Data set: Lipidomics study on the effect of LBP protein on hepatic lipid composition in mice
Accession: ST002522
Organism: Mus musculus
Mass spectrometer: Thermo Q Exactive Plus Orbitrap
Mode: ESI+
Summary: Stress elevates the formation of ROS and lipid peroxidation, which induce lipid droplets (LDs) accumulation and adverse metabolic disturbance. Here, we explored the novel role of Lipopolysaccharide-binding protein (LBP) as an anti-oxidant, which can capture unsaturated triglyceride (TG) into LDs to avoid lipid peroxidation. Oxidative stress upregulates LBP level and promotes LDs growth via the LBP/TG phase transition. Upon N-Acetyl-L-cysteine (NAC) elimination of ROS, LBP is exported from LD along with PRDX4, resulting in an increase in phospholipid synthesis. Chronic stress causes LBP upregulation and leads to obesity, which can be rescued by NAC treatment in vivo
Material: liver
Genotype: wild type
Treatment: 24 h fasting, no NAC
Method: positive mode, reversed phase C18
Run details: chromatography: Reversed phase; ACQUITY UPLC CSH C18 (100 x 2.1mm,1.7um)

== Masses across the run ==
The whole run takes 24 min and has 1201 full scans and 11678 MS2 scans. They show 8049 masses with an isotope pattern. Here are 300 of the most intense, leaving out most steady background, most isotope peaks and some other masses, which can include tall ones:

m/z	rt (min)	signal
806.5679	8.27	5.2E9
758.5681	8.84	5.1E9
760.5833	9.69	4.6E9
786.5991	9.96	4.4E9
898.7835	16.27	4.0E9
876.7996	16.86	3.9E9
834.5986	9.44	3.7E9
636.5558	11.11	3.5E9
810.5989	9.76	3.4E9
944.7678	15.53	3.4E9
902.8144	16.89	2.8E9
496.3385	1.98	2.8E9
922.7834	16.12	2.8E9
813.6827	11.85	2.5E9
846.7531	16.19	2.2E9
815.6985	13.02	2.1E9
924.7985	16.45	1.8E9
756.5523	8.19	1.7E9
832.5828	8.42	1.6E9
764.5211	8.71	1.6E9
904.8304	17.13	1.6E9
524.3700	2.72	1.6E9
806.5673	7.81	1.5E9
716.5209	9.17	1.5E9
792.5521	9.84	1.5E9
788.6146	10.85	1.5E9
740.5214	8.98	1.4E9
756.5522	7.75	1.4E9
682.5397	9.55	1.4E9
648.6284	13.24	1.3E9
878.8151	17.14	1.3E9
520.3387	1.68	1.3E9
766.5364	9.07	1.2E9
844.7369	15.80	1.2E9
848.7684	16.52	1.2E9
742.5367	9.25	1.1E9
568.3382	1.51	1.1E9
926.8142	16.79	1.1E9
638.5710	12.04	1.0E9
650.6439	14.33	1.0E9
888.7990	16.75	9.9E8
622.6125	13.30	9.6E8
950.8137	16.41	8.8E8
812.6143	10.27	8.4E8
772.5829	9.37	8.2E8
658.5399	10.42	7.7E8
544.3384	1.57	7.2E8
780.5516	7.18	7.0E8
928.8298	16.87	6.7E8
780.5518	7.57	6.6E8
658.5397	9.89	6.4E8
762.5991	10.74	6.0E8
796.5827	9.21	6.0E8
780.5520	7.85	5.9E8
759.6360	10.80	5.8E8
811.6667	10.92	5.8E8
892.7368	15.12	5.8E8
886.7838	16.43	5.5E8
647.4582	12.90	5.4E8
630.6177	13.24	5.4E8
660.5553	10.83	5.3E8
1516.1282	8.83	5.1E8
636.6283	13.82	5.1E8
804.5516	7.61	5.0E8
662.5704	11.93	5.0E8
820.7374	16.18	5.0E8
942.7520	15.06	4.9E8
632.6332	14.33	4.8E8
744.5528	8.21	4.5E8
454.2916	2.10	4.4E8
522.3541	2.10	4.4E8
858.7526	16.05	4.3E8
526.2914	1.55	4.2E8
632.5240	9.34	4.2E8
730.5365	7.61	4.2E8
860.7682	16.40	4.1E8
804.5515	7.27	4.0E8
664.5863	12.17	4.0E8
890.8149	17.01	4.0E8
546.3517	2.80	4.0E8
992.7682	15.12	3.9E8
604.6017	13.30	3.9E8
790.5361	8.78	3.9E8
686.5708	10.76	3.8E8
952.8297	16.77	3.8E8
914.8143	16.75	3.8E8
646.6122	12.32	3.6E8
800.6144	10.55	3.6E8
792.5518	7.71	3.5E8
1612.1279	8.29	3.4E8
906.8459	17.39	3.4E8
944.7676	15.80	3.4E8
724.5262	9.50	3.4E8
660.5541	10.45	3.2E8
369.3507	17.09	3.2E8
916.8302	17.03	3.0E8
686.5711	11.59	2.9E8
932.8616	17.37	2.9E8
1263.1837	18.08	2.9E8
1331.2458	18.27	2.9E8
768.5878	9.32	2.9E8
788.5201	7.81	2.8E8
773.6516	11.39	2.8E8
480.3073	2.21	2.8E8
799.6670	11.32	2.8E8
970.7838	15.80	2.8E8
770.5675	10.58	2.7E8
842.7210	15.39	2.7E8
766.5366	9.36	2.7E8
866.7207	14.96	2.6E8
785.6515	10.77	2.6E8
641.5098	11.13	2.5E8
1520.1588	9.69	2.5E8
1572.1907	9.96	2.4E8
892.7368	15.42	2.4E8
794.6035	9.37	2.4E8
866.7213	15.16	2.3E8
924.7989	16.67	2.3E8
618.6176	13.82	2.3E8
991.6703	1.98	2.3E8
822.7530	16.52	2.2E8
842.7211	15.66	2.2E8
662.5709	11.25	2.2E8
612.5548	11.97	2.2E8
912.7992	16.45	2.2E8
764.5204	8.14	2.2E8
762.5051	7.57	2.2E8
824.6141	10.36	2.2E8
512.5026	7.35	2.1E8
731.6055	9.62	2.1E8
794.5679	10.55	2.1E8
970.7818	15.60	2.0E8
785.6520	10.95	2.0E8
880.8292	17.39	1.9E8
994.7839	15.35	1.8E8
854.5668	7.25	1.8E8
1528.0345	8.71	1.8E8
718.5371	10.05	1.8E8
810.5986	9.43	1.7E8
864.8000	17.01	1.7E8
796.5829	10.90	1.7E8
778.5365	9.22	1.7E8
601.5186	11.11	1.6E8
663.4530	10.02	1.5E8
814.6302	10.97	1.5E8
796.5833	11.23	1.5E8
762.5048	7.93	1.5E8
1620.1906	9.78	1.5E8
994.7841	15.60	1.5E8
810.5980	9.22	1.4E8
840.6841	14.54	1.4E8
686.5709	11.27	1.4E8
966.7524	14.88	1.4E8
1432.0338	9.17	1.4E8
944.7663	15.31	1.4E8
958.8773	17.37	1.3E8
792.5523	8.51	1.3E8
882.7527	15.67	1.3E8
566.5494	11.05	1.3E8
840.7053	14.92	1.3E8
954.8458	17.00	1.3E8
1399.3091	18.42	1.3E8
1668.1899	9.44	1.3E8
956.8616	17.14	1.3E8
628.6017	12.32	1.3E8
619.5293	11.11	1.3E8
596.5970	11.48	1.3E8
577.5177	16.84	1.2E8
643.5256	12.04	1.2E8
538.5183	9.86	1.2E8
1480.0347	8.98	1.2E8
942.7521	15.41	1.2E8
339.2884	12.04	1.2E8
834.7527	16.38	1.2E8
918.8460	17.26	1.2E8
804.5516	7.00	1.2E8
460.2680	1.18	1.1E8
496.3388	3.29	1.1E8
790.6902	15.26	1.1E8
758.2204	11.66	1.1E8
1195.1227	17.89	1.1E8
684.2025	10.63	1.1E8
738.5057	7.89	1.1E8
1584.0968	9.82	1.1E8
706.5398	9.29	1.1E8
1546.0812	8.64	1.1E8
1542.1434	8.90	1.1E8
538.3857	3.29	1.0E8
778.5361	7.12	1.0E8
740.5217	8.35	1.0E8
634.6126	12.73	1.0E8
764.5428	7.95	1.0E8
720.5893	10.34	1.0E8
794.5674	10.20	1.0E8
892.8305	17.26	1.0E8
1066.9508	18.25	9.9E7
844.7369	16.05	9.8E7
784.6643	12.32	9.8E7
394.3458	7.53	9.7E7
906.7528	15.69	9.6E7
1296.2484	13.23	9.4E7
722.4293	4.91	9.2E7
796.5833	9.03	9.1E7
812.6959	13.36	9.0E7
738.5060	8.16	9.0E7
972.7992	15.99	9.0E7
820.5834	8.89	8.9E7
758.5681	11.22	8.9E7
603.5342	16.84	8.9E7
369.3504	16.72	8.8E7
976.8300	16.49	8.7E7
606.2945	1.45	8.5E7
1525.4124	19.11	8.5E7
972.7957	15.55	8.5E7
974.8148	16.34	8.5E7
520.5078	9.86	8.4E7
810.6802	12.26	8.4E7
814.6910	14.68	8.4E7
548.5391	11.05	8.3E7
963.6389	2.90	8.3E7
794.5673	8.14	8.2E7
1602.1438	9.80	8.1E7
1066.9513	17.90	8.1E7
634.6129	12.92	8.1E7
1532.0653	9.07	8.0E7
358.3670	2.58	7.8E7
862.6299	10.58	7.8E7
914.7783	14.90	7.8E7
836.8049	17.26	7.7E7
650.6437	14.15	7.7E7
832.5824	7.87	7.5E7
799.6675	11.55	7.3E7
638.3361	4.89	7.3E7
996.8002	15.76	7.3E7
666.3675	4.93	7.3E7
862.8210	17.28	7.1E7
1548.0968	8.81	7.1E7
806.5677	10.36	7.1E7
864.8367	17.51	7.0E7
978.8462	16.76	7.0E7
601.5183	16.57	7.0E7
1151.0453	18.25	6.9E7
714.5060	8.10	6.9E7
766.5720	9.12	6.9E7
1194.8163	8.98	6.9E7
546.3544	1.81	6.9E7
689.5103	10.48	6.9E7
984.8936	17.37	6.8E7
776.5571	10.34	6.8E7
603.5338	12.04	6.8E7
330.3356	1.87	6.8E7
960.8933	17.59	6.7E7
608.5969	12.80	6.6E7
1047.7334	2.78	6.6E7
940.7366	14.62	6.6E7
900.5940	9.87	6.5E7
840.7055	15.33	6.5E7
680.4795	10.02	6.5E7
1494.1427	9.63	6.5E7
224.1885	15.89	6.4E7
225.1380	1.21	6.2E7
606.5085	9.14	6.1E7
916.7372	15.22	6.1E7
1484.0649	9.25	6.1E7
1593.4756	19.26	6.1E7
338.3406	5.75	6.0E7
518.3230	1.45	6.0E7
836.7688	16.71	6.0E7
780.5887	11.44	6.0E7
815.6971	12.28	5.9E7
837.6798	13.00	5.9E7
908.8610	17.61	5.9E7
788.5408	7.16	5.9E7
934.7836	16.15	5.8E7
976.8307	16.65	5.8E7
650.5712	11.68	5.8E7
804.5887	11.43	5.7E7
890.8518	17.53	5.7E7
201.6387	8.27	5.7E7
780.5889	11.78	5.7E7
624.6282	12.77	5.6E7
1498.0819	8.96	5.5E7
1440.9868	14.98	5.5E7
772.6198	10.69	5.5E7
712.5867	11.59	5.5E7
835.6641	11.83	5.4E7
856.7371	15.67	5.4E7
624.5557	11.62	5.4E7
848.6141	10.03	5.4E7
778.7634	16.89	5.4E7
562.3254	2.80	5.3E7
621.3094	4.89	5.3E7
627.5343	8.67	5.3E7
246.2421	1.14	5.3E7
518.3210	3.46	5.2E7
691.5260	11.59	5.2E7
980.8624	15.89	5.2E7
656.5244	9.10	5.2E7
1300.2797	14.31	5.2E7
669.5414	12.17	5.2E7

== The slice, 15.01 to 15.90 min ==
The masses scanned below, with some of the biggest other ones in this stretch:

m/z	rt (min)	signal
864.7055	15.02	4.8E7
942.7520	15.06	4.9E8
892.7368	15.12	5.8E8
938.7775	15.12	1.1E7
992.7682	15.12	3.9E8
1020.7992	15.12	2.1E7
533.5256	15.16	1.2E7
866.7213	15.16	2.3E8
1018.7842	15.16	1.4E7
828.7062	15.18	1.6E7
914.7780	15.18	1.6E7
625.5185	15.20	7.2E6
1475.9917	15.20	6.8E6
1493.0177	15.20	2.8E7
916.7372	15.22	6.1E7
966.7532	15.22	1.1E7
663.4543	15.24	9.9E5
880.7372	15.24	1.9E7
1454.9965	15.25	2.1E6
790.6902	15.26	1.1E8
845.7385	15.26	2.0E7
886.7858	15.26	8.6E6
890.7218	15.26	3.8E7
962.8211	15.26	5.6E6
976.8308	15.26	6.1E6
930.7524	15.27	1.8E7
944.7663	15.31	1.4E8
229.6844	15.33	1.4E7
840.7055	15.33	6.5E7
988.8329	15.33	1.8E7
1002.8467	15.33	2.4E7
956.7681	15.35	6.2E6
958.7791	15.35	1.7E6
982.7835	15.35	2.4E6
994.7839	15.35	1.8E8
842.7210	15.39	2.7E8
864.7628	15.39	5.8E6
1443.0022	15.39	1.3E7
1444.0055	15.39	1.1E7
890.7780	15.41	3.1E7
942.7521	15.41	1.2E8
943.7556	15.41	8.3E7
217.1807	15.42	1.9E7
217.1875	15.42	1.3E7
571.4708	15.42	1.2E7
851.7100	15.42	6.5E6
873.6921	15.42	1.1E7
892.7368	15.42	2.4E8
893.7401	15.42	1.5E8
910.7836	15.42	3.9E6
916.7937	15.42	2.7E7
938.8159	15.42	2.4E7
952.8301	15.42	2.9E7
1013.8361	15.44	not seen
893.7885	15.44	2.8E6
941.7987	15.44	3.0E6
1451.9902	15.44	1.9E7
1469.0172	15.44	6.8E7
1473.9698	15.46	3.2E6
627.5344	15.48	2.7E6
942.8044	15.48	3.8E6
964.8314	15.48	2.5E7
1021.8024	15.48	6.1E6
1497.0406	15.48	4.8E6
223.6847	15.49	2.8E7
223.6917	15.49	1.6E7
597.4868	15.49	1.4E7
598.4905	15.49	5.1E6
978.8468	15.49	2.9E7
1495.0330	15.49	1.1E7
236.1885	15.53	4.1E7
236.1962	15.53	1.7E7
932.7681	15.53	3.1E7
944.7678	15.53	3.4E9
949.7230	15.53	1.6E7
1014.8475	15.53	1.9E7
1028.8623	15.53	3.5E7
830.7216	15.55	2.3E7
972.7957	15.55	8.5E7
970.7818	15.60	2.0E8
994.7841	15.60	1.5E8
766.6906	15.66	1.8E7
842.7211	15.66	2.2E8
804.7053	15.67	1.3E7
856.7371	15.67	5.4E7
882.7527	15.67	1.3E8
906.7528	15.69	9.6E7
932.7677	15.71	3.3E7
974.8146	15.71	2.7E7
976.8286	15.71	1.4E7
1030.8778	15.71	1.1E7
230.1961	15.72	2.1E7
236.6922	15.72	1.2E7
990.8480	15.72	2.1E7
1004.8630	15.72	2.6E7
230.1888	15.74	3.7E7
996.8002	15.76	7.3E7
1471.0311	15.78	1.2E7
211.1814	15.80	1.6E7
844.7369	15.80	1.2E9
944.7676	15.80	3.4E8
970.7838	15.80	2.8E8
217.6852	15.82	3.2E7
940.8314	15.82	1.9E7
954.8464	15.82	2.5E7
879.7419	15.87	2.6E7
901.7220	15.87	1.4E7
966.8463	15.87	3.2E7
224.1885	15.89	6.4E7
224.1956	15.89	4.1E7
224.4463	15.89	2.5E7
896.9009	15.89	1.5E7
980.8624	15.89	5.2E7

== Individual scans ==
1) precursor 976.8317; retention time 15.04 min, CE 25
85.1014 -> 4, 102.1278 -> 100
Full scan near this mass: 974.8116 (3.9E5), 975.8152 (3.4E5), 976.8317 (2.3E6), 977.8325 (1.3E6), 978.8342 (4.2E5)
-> Tentative composition C63H110NO6+.

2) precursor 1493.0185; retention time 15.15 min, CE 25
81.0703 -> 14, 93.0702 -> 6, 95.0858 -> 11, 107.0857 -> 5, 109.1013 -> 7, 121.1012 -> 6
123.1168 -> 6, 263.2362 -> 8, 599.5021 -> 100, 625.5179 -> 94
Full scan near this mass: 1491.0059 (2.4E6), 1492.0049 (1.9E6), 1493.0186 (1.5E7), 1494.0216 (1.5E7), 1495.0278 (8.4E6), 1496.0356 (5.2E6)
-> Tentative composition C83H148NO17P2+. Some main peaks are unassigned, so the spectrum may be mixed.

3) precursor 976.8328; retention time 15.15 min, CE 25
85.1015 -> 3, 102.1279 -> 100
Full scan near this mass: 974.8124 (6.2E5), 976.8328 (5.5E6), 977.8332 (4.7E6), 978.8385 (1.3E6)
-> Tentative composition C63H110NO6+.

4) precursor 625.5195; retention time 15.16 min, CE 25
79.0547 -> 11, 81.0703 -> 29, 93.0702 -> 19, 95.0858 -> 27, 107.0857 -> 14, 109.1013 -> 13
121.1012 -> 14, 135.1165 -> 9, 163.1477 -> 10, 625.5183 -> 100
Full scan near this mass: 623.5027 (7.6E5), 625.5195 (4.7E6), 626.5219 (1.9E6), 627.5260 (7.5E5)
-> Ion formula C41H69O4+; adduct and structure open. Likely class: Glycerolipids.
Fragment ions: 79.0547: C6H7+; 81.0703: C6H9+; 93.0702: C7H9+; 95.0858: C7H11+; 107.0857: C8H11+; 109.1013: C8H13+; 121.1012: C9H13+; 135.1165: C10H15+; 163.1477: C12H19+; 625.5183: precursor

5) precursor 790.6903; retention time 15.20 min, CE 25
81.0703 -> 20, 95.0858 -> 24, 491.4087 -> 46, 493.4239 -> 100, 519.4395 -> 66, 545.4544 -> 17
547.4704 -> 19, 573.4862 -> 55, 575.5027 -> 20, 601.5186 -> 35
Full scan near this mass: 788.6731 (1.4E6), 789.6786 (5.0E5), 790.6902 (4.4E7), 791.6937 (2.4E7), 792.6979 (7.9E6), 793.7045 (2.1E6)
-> Lipid: TG 46:3 (C49H88O6, [M+NH4]+).
Fragment ions: 81.0703: C6H9+; 95.0858: C7H11+; 491.4087: C31H55O4+; 493.4239: C31H57O4+; 519.4395: C33H59O4+; 573.4862: C37H65O4+; 575.5027: C37H67O4+; 601.5186: C39H69O4+ loss of C10H23NO2

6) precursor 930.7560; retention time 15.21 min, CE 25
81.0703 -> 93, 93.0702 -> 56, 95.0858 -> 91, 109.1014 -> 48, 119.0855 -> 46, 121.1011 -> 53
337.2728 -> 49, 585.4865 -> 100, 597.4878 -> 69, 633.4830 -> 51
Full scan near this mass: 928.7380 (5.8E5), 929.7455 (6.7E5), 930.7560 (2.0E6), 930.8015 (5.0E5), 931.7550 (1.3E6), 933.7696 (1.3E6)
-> Ion formula C60H100NO6+; adduct and structure open.
Fragment ions: 81.0703: C6H9+; 93.0702: C7H9+; 95.0858: C7H11+; 109.1014: C8H13+; 119.0855: C9H11+; 121.1011: C9H13+; 337.2728: C21H37O3+; 585.4865: C38H65O4+; 597.4878: C39H65O4+

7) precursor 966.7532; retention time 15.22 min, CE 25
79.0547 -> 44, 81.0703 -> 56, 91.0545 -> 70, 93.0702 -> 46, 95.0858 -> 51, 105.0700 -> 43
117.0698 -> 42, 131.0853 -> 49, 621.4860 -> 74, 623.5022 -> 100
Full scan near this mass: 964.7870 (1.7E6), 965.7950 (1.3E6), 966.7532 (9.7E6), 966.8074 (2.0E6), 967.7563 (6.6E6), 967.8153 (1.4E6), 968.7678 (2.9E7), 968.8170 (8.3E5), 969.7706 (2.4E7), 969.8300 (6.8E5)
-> Likely formula C63H96O6 ([M+NH4]+, ion C63H100NO6+).
Fragment ions: 79.0547: C6H7+; 81.0703: C6H9+; 91.0545: C7H7+; 93.0702: C7H9+; 95.0858: C7H11+; 105.0700: C8H9+; 117.0698: C9H9+; 131.0853: C10H11+; 621.4860: C41H65O4+; 623.5022: C41H67O4+

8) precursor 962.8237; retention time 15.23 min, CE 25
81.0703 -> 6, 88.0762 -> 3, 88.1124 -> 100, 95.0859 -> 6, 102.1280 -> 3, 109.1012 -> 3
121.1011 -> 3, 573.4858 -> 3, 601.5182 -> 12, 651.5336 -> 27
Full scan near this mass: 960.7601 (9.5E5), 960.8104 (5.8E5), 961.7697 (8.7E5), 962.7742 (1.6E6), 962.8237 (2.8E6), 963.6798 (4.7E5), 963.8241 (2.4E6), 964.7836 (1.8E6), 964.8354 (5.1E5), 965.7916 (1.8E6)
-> Fragments with one fitting formula: 95.0859 C7H11+, 88.1124 C5H14N+, 81.0703 C6H9+.

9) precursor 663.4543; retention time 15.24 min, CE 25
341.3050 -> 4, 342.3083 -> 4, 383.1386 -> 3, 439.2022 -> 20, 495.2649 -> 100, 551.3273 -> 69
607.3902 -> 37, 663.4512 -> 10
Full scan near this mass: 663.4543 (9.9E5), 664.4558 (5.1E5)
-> [M+H]+, C42H63O4P, c1(C(C)(C)C)ccc(OP(=O)(Oc2ccc(C(C)(C)C)cc2C(C)(C)C)Oc2ccc(C(C)(C)C)cc2C(C)(C)C)c(C(C)(C)C)c1, Tris(2,4-di-tert-butylphenyl)phosphate [level 2] Regioisomers cannot be ruled out by MS2.
Fragment ions: 439.2022: C26H32O4P+; 495.2649: C30H40O4P+ loss of C12H24; 551.3273: C34H48O4P+ loss of C8H16; 607.3902: C38H56O4P+ loss of C4H8; 663.4512: precursor

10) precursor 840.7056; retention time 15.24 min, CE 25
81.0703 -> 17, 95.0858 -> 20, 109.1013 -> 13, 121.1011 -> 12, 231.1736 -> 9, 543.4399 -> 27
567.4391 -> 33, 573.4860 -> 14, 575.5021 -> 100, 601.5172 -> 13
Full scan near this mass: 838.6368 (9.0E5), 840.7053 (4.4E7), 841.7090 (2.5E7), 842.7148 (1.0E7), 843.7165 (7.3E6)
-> triacylglycerol; TG 50:6; C53H90O6; [M+NH4]+. Sum composition; the individual chains are not resolved.
Fragment ions: 81.0703: C6H9+; 95.0858: C7H11+; 109.1013: C8H13+; 121.1011: C9H13+; 543.4399: C35H59O4+; 567.4391: C37H59O4+; 575.5021: C37H67O4+

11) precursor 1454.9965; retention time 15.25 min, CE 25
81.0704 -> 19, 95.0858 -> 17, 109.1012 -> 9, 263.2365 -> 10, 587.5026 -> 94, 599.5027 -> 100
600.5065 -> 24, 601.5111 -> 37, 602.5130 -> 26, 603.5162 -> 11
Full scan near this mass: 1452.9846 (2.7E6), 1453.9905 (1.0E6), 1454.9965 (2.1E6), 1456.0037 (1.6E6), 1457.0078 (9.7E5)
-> Fragments with one fitting formula: 109.1012 C8H13+, 95.0858 C7H11+, 81.0704 C6H9+.

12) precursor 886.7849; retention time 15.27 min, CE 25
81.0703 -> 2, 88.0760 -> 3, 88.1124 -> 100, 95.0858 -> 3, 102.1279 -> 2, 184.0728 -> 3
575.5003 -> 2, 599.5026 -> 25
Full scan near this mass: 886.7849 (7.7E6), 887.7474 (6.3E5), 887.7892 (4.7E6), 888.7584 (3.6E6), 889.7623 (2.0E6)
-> Ion formula C56H104NO6+; adduct and structure open. A better scan would help confirm this.
Fragment ions: 599.5026: C39H67O4+

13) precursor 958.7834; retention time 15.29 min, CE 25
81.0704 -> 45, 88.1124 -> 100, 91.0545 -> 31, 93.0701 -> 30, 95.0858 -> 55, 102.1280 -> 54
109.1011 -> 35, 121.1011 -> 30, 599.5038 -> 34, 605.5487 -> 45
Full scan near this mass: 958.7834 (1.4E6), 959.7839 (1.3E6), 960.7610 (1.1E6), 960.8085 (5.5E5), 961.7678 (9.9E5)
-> Tentative composition C62H104NO6+.
Fragment ions: 81.0704: C6H9+; 91.0545: C7H7+; 93.0701: C7H9+; 95.0858: C7H11+; 109.1011: C8H13+; 121.1011: C9H13+; 599.5038: C39H67O4+; 605.5487: C39H73O4+

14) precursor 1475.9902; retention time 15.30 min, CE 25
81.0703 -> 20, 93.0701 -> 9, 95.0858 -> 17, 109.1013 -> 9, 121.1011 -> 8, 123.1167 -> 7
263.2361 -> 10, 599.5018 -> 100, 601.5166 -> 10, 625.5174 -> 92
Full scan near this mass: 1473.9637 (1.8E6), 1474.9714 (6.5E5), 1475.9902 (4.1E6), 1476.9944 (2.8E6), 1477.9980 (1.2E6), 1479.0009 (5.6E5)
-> Tentative composition C83H145O17P2+. Some main peaks are unassigned, so the spectrum may be mixed.

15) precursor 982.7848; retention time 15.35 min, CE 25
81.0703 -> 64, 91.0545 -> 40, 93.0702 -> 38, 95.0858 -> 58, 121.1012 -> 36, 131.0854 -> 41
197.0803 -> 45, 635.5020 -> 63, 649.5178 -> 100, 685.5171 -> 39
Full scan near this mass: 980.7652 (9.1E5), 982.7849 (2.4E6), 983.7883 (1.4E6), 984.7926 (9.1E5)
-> Tentative composition C64H104NO6+.
Fragment ions: 81.0703: C6H9+; 91.0545: C7H7+; 93.0702: C7H9+; 95.0858: C7H11+; 121.1012: C9H13+; 131.0854: C10H11+; 197.0803: C10H13O4+; 635.5020: C42H67O4+; 649.5178: C43H69O4+; 685.5171: C46H69O4+

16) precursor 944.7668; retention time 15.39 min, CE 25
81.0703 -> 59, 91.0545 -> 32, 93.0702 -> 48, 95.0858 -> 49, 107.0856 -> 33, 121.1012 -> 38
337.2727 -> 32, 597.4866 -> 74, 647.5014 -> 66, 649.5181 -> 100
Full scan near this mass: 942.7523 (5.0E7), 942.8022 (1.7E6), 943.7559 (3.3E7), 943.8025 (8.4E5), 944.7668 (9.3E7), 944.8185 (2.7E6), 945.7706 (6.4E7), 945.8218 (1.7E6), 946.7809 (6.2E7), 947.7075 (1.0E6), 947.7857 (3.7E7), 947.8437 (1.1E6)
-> Lipid: TG 58:10 (C61H98O6, [M+NH4]+). Sum composition; the individual chains are not resolved.
Fragment ions: 81.0703: C6H9+; 91.0545: C7H7+; 93.0702: C7H9+; 95.0858: C7H11+; 107.0856: C8H11+; 121.1012: C9H13+; 597.4866: C39H65O4+; 649.5181: C43H69O4+

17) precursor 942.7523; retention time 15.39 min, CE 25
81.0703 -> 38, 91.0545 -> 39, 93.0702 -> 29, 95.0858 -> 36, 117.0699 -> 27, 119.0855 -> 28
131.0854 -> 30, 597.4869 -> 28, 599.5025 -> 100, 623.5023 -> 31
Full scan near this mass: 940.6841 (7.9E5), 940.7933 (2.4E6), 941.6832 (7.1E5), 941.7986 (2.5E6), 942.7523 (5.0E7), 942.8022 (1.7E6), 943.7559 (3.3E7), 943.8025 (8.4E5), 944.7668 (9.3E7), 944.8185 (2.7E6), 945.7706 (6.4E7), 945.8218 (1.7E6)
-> [M+NH4]+ of TG 58:11, C61H96O6 (rule-based lipid annotation). Only the total of carbons and double bonds is known.
Fragment ions: 81.0703: C6H9+; 91.0545: C7H7+; 93.0702: C7H9+; 95.0858: C7H11+; 117.0699: C9H9+; 119.0855: C9H11+; 131.0854: C10H11+; 597.4869: C39H65O4+; 599.5025: C39H67O4+; 623.5023: C41H67O4+

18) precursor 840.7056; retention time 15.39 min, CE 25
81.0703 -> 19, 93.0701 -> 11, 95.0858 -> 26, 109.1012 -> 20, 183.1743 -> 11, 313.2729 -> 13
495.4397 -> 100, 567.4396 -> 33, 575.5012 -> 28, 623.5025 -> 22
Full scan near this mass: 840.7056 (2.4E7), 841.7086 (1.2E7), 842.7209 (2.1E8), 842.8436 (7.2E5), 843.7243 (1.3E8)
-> Lipid: TG 50:6 (C53H90O6, [M+NH4]+). Sum composition; the individual chains are not resolved.
Fragment ions: 81.0703: C6H9+; 93.0701: C7H9+; 95.0858: C7H11+; 109.1012: C8H13+; 183.1743: C12H23O+; 313.2729: C19H37O3+; 495.4397: C31H59O4+; 567.4396: C37H59O4+; 623.5025: C41H67O4+

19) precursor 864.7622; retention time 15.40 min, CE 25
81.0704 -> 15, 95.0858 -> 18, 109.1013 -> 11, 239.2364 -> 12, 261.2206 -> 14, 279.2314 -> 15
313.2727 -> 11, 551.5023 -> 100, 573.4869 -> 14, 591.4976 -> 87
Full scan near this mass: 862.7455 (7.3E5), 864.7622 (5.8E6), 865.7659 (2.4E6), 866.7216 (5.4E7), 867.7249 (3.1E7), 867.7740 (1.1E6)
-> Tentative composition C53H102NO7+.
Fragment ions: 81.0704: C6H9+; 95.0858: C7H11+; 109.1013: C8H13+; 239.2364: C16H31O+; 261.2206: C18H29O+; 279.2314: C18H31O2+; 551.5023: C35H67O4+; 591.4976: C37H67O5+

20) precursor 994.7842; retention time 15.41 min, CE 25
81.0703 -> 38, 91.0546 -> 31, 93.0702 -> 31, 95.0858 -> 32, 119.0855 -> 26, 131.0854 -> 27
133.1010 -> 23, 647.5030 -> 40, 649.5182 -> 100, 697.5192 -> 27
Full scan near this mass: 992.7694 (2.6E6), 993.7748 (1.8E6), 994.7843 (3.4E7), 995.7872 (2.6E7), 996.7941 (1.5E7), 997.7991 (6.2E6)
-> Lipid: TG 62:13 (C65H100O6, [M+NH4]+).
Fragment ions: 81.0703: C6H9+; 91.0546: C7H7+; 93.0702: C7H9+; 95.0858: C7H11+; 119.0855: C9H11+; 131.0854: C10H11+; 133.1010: C10H13+; 647.5030: C43H67O4+; 649.5182: C43H69O4+; 697.5192: C47H69O4+

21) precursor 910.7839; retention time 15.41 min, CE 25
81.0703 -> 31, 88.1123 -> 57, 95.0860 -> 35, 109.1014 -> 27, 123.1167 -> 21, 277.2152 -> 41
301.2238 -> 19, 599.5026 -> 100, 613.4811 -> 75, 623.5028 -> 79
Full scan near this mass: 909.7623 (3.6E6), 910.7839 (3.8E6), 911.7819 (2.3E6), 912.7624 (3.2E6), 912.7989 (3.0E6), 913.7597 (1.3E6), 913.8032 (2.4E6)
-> Ion formula C58H104NO6+; adduct and structure open. Likely class: Glycerolipids.
Fragment ions: 81.0703: C6H9+; 95.0860: C7H11+; 109.1014: C8H13+; 123.1167: C9H15+; 599.5026: C39H67O4+; 613.4811: C39H65O5+; 623.5028: C41H67O4+

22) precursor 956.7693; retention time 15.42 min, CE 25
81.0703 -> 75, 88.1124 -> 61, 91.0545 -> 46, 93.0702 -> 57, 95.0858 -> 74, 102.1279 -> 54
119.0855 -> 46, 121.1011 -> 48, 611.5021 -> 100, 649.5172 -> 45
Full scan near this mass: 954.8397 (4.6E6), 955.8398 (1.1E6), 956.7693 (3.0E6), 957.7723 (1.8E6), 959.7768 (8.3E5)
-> Ion formula C62H102NO6+; adduct and structure open.
Fragment ions: 81.0703: C6H9+; 91.0545: C7H7+; 93.0702: C7H9+; 95.0858: C7H11+; 119.0855: C9H11+; 121.1011: C9H13+; 611.5021: C40H67O4+; 649.5172: C43H69O4+

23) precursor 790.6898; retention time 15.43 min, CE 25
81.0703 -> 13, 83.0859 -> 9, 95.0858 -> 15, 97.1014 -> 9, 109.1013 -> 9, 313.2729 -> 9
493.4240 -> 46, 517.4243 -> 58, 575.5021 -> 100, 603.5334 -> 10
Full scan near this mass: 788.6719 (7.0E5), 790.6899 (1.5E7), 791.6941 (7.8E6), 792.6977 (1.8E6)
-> triacylglycerol; TG 46:3; C49H88O6; [M+NH4]+.
Fragment ions: 81.0703: C6H9+; 83.0859: C6H11+; 95.0858: C7H11+; 97.1014: C7H13+; 109.1013: C8H13+; 313.2729: C19H37O3+; 493.4240: C31H57O4+; 517.4243: C33H57O4+; 575.5021: C37H67O4+; 603.5334: C39H71O4+ loss of C10H21NO2

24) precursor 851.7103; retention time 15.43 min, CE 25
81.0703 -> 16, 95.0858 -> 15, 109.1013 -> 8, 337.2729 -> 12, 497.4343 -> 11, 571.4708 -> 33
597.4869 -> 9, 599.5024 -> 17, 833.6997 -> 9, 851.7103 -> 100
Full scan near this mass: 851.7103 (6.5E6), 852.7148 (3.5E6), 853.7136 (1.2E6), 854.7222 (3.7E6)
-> Likely formula C55H94O6 ([M+H]+, ion C55H95O6+).
Fragment ions: 81.0703: C6H9+; 95.0858: C7H11+; 109.1013: C8H13+; 337.2729: C21H37O3+; 497.4343: C34H57O2+; 571.4708: C37H63O4+; 597.4869: C39H65O4+; 599.5024: C39H67O4+; 833.6997: C55H93O5+ loss of H2O; 851.7103: precursor

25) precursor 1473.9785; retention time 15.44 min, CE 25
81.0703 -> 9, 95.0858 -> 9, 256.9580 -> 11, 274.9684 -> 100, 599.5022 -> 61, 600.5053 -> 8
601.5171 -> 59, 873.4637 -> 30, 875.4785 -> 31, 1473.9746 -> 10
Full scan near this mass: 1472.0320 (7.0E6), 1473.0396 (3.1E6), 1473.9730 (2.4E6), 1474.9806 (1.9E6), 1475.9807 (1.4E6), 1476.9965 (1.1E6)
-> Likely the lipid CL 72:7 (C81H144O17P2, [M+Na]+). Some main peaks are unassigned, so the spectrum may be mixed.

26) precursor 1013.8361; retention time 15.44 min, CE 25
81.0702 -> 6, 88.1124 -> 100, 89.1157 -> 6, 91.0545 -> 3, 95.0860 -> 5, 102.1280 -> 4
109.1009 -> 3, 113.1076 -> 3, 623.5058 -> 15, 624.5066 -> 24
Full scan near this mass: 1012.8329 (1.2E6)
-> Fragments with one fitting formula: 88.1124 C5H14N+, 81.0702 C6H9+.

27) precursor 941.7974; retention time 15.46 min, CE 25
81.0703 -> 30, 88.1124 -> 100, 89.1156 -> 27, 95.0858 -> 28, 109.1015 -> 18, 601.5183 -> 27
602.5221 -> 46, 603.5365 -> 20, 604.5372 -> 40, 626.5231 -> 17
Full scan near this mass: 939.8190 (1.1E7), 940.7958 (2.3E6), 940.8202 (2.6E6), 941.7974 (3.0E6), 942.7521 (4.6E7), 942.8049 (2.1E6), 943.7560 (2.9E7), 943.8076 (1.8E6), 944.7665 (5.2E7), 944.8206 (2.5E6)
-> Fragments with one fitting formula: 109.1015 C8H13+, 95.0858 C7H11+, 88.1124 C5H14N+, 81.0703 C6H9+.

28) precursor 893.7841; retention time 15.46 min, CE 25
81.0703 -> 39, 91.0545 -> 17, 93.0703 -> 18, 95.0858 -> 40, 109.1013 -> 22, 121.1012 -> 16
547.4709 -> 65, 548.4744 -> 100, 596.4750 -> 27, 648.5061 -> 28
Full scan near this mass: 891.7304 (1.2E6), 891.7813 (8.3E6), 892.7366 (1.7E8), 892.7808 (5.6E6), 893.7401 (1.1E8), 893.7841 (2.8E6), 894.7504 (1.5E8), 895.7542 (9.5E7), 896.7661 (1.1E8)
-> Fragments with one fitting formula: 121.1012 C9H13+, 109.1013 C8H13+, 95.0858 C7H11+, 93.0703 C7H9+, 91.0545 C7H7+, 81.0703 C6H9+. Possible markers: 91.0545 (benzyl or tropylium). The spectrum may be mixed.

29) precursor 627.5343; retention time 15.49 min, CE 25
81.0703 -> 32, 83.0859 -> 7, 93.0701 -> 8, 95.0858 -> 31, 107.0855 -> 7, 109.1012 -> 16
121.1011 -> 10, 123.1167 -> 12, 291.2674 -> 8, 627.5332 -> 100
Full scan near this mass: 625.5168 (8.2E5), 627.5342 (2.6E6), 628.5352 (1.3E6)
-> Likely formula C41H72O5 ([M+H-H2O]+, ion C41H71O4+). Likely class: Glycerolipids.
Fragment ions: 81.0703: C6H9+; 83.0859: C6H11+; 93.0701: C7H9+; 95.0858: C7H11+; 107.0855: C8H11+; 109.1012: C8H13+; 121.1011: C9H13+; 123.1167: C9H15+; 291.2674: C20H35O+; 627.5332: precursor

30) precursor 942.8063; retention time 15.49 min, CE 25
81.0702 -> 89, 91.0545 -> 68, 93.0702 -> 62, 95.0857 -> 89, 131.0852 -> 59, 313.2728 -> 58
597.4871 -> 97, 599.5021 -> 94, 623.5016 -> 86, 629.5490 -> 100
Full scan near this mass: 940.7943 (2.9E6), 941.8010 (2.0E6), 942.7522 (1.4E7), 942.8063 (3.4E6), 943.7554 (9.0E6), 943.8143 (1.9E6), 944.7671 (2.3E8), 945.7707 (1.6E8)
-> Fragments with one fitting formula: 131.0852 C10H11+, 95.0857 C7H11+, 93.0702 C7H9+, 91.0545 C7H7+, 81.0702 C6H9+. Possible markers: 91.0545 (benzyl or tropylium). The spectrum may be mixed.

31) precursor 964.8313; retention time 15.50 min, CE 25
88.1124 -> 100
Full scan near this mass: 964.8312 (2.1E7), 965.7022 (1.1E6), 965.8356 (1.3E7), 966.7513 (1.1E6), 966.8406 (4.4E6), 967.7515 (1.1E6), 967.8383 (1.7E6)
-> Tentative composition C62H110NO6+. A better scan would help confirm this.
Fragment ions: 88.1124: C5H14N+

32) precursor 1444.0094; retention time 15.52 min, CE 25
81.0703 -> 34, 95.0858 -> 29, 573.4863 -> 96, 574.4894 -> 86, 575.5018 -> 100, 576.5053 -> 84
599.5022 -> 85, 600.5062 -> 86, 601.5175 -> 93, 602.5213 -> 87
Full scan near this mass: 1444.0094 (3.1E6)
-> Ion formula C79H146NO17P2+; adduct and structure open. What was isolated is the M+1 isotope of that ion.

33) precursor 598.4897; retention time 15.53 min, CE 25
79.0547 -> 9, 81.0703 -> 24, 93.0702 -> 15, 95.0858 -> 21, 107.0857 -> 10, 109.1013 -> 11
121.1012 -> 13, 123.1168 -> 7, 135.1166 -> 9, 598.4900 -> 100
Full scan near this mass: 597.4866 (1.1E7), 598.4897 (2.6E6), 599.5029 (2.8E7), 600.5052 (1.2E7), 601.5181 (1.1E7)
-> Fragments with one fitting formula: 135.1166 C10H15+, 123.1168 C9H15+, 121.1012 C9H13+, 109.1013 C8H13+, 107.0857 C8H11+, 95.0858 C7H11+, 93.0702 C7H9+, 81.0703 C6H9+, 79.0547 C6H7+.

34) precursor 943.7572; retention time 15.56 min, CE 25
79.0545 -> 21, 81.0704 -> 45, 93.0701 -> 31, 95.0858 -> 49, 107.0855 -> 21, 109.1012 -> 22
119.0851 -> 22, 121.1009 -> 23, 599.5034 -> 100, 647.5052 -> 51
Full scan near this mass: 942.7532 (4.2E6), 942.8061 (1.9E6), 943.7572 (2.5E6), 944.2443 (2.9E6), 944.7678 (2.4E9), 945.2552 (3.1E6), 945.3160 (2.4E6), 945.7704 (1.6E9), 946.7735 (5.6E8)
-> Tentative composition C61H100NO6+. The spectrum may be mixed.

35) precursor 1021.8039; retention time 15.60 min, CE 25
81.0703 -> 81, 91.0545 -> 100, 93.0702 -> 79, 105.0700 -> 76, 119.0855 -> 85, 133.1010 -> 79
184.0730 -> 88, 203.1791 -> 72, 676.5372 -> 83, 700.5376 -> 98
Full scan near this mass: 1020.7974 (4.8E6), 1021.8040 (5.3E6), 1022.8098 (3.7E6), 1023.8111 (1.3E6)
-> Fragments with one fitting formula: 133.1010 C10H13+, 119.0855 C9H11+, 105.0700 C8H9+, 93.0702 C7H9+, 91.0545 C7H7+, 81.0703 C6H9+. Possible markers: 91.0545 (benzyl or tropylium).

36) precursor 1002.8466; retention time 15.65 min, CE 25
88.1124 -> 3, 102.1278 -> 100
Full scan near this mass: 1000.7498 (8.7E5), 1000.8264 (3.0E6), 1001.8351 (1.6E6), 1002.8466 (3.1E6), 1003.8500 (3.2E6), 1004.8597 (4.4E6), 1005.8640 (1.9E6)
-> Tentative composition C65H112NO6+. A better scan would help confirm this.

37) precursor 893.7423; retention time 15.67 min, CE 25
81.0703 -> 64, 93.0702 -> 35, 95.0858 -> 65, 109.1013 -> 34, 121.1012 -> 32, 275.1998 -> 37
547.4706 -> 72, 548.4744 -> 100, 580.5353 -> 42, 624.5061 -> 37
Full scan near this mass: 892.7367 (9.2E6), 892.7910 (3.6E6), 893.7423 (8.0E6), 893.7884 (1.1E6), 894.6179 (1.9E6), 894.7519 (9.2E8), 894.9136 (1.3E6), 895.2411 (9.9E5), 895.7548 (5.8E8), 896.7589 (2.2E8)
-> Ion formula C57H98NO6+; adduct and structure open. What was isolated is the M+1 isotope of that ion.

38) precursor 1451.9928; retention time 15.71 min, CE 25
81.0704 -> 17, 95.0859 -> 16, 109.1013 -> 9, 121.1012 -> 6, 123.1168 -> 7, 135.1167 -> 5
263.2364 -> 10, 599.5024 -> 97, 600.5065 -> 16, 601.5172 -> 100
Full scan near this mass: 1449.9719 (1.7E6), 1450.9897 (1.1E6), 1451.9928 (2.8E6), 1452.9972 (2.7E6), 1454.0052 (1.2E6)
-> This mass peaks at the same time as that of scan 25, and together they fit one molecule, C81H144O17P2, as [M+Na]+ there and [M+H]+ here. That would make the ion C81H145O17P2+.

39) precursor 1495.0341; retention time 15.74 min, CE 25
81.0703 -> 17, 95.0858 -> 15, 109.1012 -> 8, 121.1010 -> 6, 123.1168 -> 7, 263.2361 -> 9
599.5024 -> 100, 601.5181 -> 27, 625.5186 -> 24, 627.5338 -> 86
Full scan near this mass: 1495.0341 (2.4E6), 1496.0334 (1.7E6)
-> Tentative composition C83H150NO17P2+. Some main peaks are unassigned, so the spectrum may be mixed.

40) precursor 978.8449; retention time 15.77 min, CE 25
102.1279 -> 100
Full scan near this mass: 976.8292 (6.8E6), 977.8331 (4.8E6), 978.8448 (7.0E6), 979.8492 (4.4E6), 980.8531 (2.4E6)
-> Tentative composition C63H112NO6+.

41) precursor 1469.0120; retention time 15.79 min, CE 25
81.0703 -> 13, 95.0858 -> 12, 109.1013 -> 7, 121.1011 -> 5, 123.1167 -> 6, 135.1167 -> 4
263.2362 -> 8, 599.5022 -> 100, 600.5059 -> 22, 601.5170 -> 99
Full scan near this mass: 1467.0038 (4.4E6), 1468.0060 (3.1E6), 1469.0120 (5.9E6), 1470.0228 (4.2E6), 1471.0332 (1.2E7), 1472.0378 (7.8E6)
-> This mass peaks at the same time as that of scan 25, and together they fit one molecule, C81H144O17P2, as [M+Na]+ there and [M+NH4]+ here. The ion is then C81H148NO17P2+.

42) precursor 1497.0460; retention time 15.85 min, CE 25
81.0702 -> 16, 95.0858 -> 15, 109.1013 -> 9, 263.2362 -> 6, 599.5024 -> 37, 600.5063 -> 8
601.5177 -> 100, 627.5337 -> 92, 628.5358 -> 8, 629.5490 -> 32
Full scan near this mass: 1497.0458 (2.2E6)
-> Ion formula C83H152NO17P2+; adduct and structure open. Some main peaks are unassigned, so the spectrum may be mixed.

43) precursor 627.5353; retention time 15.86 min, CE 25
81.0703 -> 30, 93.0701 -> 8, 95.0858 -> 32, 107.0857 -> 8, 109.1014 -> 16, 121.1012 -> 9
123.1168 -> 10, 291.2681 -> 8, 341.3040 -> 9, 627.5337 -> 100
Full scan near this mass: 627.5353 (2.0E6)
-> Likely formula C41H72O5 ([M+H-H2O]+, ion C41H71O4+).
Fragment ions: 81.0703: C6H9+; 93.0701: C7H9+; 95.0858: C7H11+; 107.0857: C8H11+; 109.1014: C8H13+; 121.1012: C9H13+; 123.1168: C9H15+; 291.2681: C20H35O+; 627.5337: precursor

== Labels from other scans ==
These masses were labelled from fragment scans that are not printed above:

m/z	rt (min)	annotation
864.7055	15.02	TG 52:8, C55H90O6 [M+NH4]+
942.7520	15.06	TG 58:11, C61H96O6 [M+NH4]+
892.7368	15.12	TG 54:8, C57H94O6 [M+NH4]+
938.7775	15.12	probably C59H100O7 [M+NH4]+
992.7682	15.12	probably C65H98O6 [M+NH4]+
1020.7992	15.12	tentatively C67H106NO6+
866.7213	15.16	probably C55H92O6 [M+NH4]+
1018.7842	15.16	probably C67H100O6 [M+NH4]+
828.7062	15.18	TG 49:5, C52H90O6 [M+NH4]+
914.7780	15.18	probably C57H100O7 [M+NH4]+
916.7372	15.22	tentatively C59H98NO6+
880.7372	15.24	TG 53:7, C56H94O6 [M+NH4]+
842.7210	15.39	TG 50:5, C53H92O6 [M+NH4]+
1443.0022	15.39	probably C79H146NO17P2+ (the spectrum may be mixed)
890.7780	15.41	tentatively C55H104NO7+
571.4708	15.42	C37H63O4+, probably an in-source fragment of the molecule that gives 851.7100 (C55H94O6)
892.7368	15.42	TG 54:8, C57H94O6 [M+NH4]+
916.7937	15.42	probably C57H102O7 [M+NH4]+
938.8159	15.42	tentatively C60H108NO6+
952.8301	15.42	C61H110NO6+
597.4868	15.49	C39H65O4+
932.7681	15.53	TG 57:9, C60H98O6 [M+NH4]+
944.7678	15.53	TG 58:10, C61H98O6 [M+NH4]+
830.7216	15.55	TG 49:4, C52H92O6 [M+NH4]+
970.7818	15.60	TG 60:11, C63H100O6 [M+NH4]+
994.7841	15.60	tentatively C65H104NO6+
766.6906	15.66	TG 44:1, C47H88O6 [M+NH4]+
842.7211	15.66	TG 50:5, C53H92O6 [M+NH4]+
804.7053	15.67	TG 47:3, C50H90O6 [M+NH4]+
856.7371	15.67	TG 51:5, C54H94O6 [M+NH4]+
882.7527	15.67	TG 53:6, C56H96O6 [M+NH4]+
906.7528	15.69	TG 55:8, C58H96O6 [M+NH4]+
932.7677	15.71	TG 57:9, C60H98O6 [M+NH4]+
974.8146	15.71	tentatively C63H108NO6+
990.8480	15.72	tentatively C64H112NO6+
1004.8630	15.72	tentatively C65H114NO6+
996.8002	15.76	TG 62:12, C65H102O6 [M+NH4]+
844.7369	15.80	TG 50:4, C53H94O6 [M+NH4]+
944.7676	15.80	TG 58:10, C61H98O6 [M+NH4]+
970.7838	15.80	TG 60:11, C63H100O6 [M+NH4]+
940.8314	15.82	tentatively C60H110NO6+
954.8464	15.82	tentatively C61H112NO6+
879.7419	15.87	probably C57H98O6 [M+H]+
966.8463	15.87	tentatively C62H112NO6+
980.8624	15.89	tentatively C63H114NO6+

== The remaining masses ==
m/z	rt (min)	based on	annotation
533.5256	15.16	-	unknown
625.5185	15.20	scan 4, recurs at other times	C41H69O4+ (perhaps background, or a peak's tail)
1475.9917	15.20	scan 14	tentatively C83H145O17P2+ (the spectrum may be mixed)
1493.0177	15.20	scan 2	tentatively C83H148NO17P2+ (the spectrum may be mixed)
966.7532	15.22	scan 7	probably C63H96O6 [M+NH4]+
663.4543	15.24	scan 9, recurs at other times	putatively Tris(2,4-di-tert-butylphenyl)phosphate, C42H63O4P [M+H]+, usually a lab contaminant (perhaps background, or a peak's tail)
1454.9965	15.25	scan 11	unknown
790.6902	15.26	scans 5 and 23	TG 46:3, C49H88O6 [M+NH4]+
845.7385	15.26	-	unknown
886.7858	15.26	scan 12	probably C56H104NO6+
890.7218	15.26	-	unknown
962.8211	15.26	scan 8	unknown
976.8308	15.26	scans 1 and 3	tentatively C63H110NO6+
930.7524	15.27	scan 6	C60H100NO6+
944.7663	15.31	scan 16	TG 58:10, C61H98O6 [M+NH4]+
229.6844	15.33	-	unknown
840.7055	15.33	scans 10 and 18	TG 50:6, C53H90O6 [M+NH4]+
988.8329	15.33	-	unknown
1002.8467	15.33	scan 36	tentatively C65H112NO6+
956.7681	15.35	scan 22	C62H102NO6+
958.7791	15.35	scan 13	tentatively C62H104NO6+
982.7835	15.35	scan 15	tentatively C64H104NO6+
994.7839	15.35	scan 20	TG 62:13, C65H100O6 [M+NH4]+
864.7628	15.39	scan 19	tentatively C53H102NO7+
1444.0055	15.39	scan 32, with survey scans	probably an isotope peak of 1443.0022
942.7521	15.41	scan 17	TG 58:11, C61H96O6 [M+NH4]+
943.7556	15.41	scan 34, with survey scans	probably an isotope peak of 942.7521
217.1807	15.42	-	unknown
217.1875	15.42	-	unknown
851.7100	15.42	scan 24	probably C55H94O6 [M+H]+
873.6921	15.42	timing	probably [M+Na]+ of the molecule that gives 851.7100 (C55H94O6)
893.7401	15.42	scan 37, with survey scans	probably an isotope peak of 892.7368
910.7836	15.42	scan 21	C58H104NO6+
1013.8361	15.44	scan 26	unknown
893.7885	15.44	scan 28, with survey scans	probably an isotope peak of 890.7780
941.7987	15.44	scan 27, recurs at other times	unknown (perhaps background, or a peak's tail)
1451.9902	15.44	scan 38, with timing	probably [M+H]+ of the molecule that gives 1473.9698 (likely CL 72:7)
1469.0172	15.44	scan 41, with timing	probably [M+NH4]+ of the molecule that gives 1473.9698 (likely CL 72:7)
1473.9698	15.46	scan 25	likely CL 72:7, C81H144O17P2 [M+Na]+ (the spectrum may be mixed)
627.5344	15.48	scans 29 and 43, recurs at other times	probably C41H72O5 [M+H-H2O]+ (perhaps background, or a peak's tail)
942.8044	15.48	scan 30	unknown
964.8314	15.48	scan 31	tentatively C62H110NO6+
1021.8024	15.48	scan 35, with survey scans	probably an isotope peak of 1020.7997
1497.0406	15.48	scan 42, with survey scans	probably an isotope peak of 1495.0330, and not the ion that its scan alone suggests
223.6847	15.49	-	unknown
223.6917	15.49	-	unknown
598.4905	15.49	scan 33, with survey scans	probably an isotope peak of 597.4868
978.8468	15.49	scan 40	tentatively C63H112NO6+
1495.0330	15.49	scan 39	tentatively C83H150NO17P2+ (the spectrum may be mixed)
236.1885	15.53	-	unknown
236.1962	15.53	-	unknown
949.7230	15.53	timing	probably [M+Na]+ of the molecule that gives 944.7678 (TG 58:10)
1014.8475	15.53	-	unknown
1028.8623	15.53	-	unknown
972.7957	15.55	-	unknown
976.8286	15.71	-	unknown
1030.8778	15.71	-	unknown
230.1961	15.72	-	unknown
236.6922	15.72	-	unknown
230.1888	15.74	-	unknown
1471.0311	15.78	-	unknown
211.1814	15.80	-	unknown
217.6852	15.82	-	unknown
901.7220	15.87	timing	probably [M+Na]+ of the molecule that gives 879.7419 (C57H98O6)
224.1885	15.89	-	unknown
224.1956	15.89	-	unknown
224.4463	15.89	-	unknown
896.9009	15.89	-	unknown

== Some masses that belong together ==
- At 15.42 min, 3 masses probably come from one molecule, C55H94O6: 851.7100 [M+H]+, 873.6921 [M+Na]+ and 571.4708 fragment.
- At 15.46 min, 3 masses probably come from one molecule, likely CL 72:7 (C81H144O17P2): 1473.9698 [M+Na]+, 1451.9902 [M+H]+ and 1469.0172 [M+NH4]+.
- At 15.53 min, 2 masses probably come from one molecule, TG 58:10 (C61H98O6): 944.7678 [M+NH4]+ and 949.7230 [M+Na]+.
- At 15.87 min, 2 masses probably come from one molecule, C57H98O6: 879.7419 [M+H]+ and 901.7220 [M+Na]+.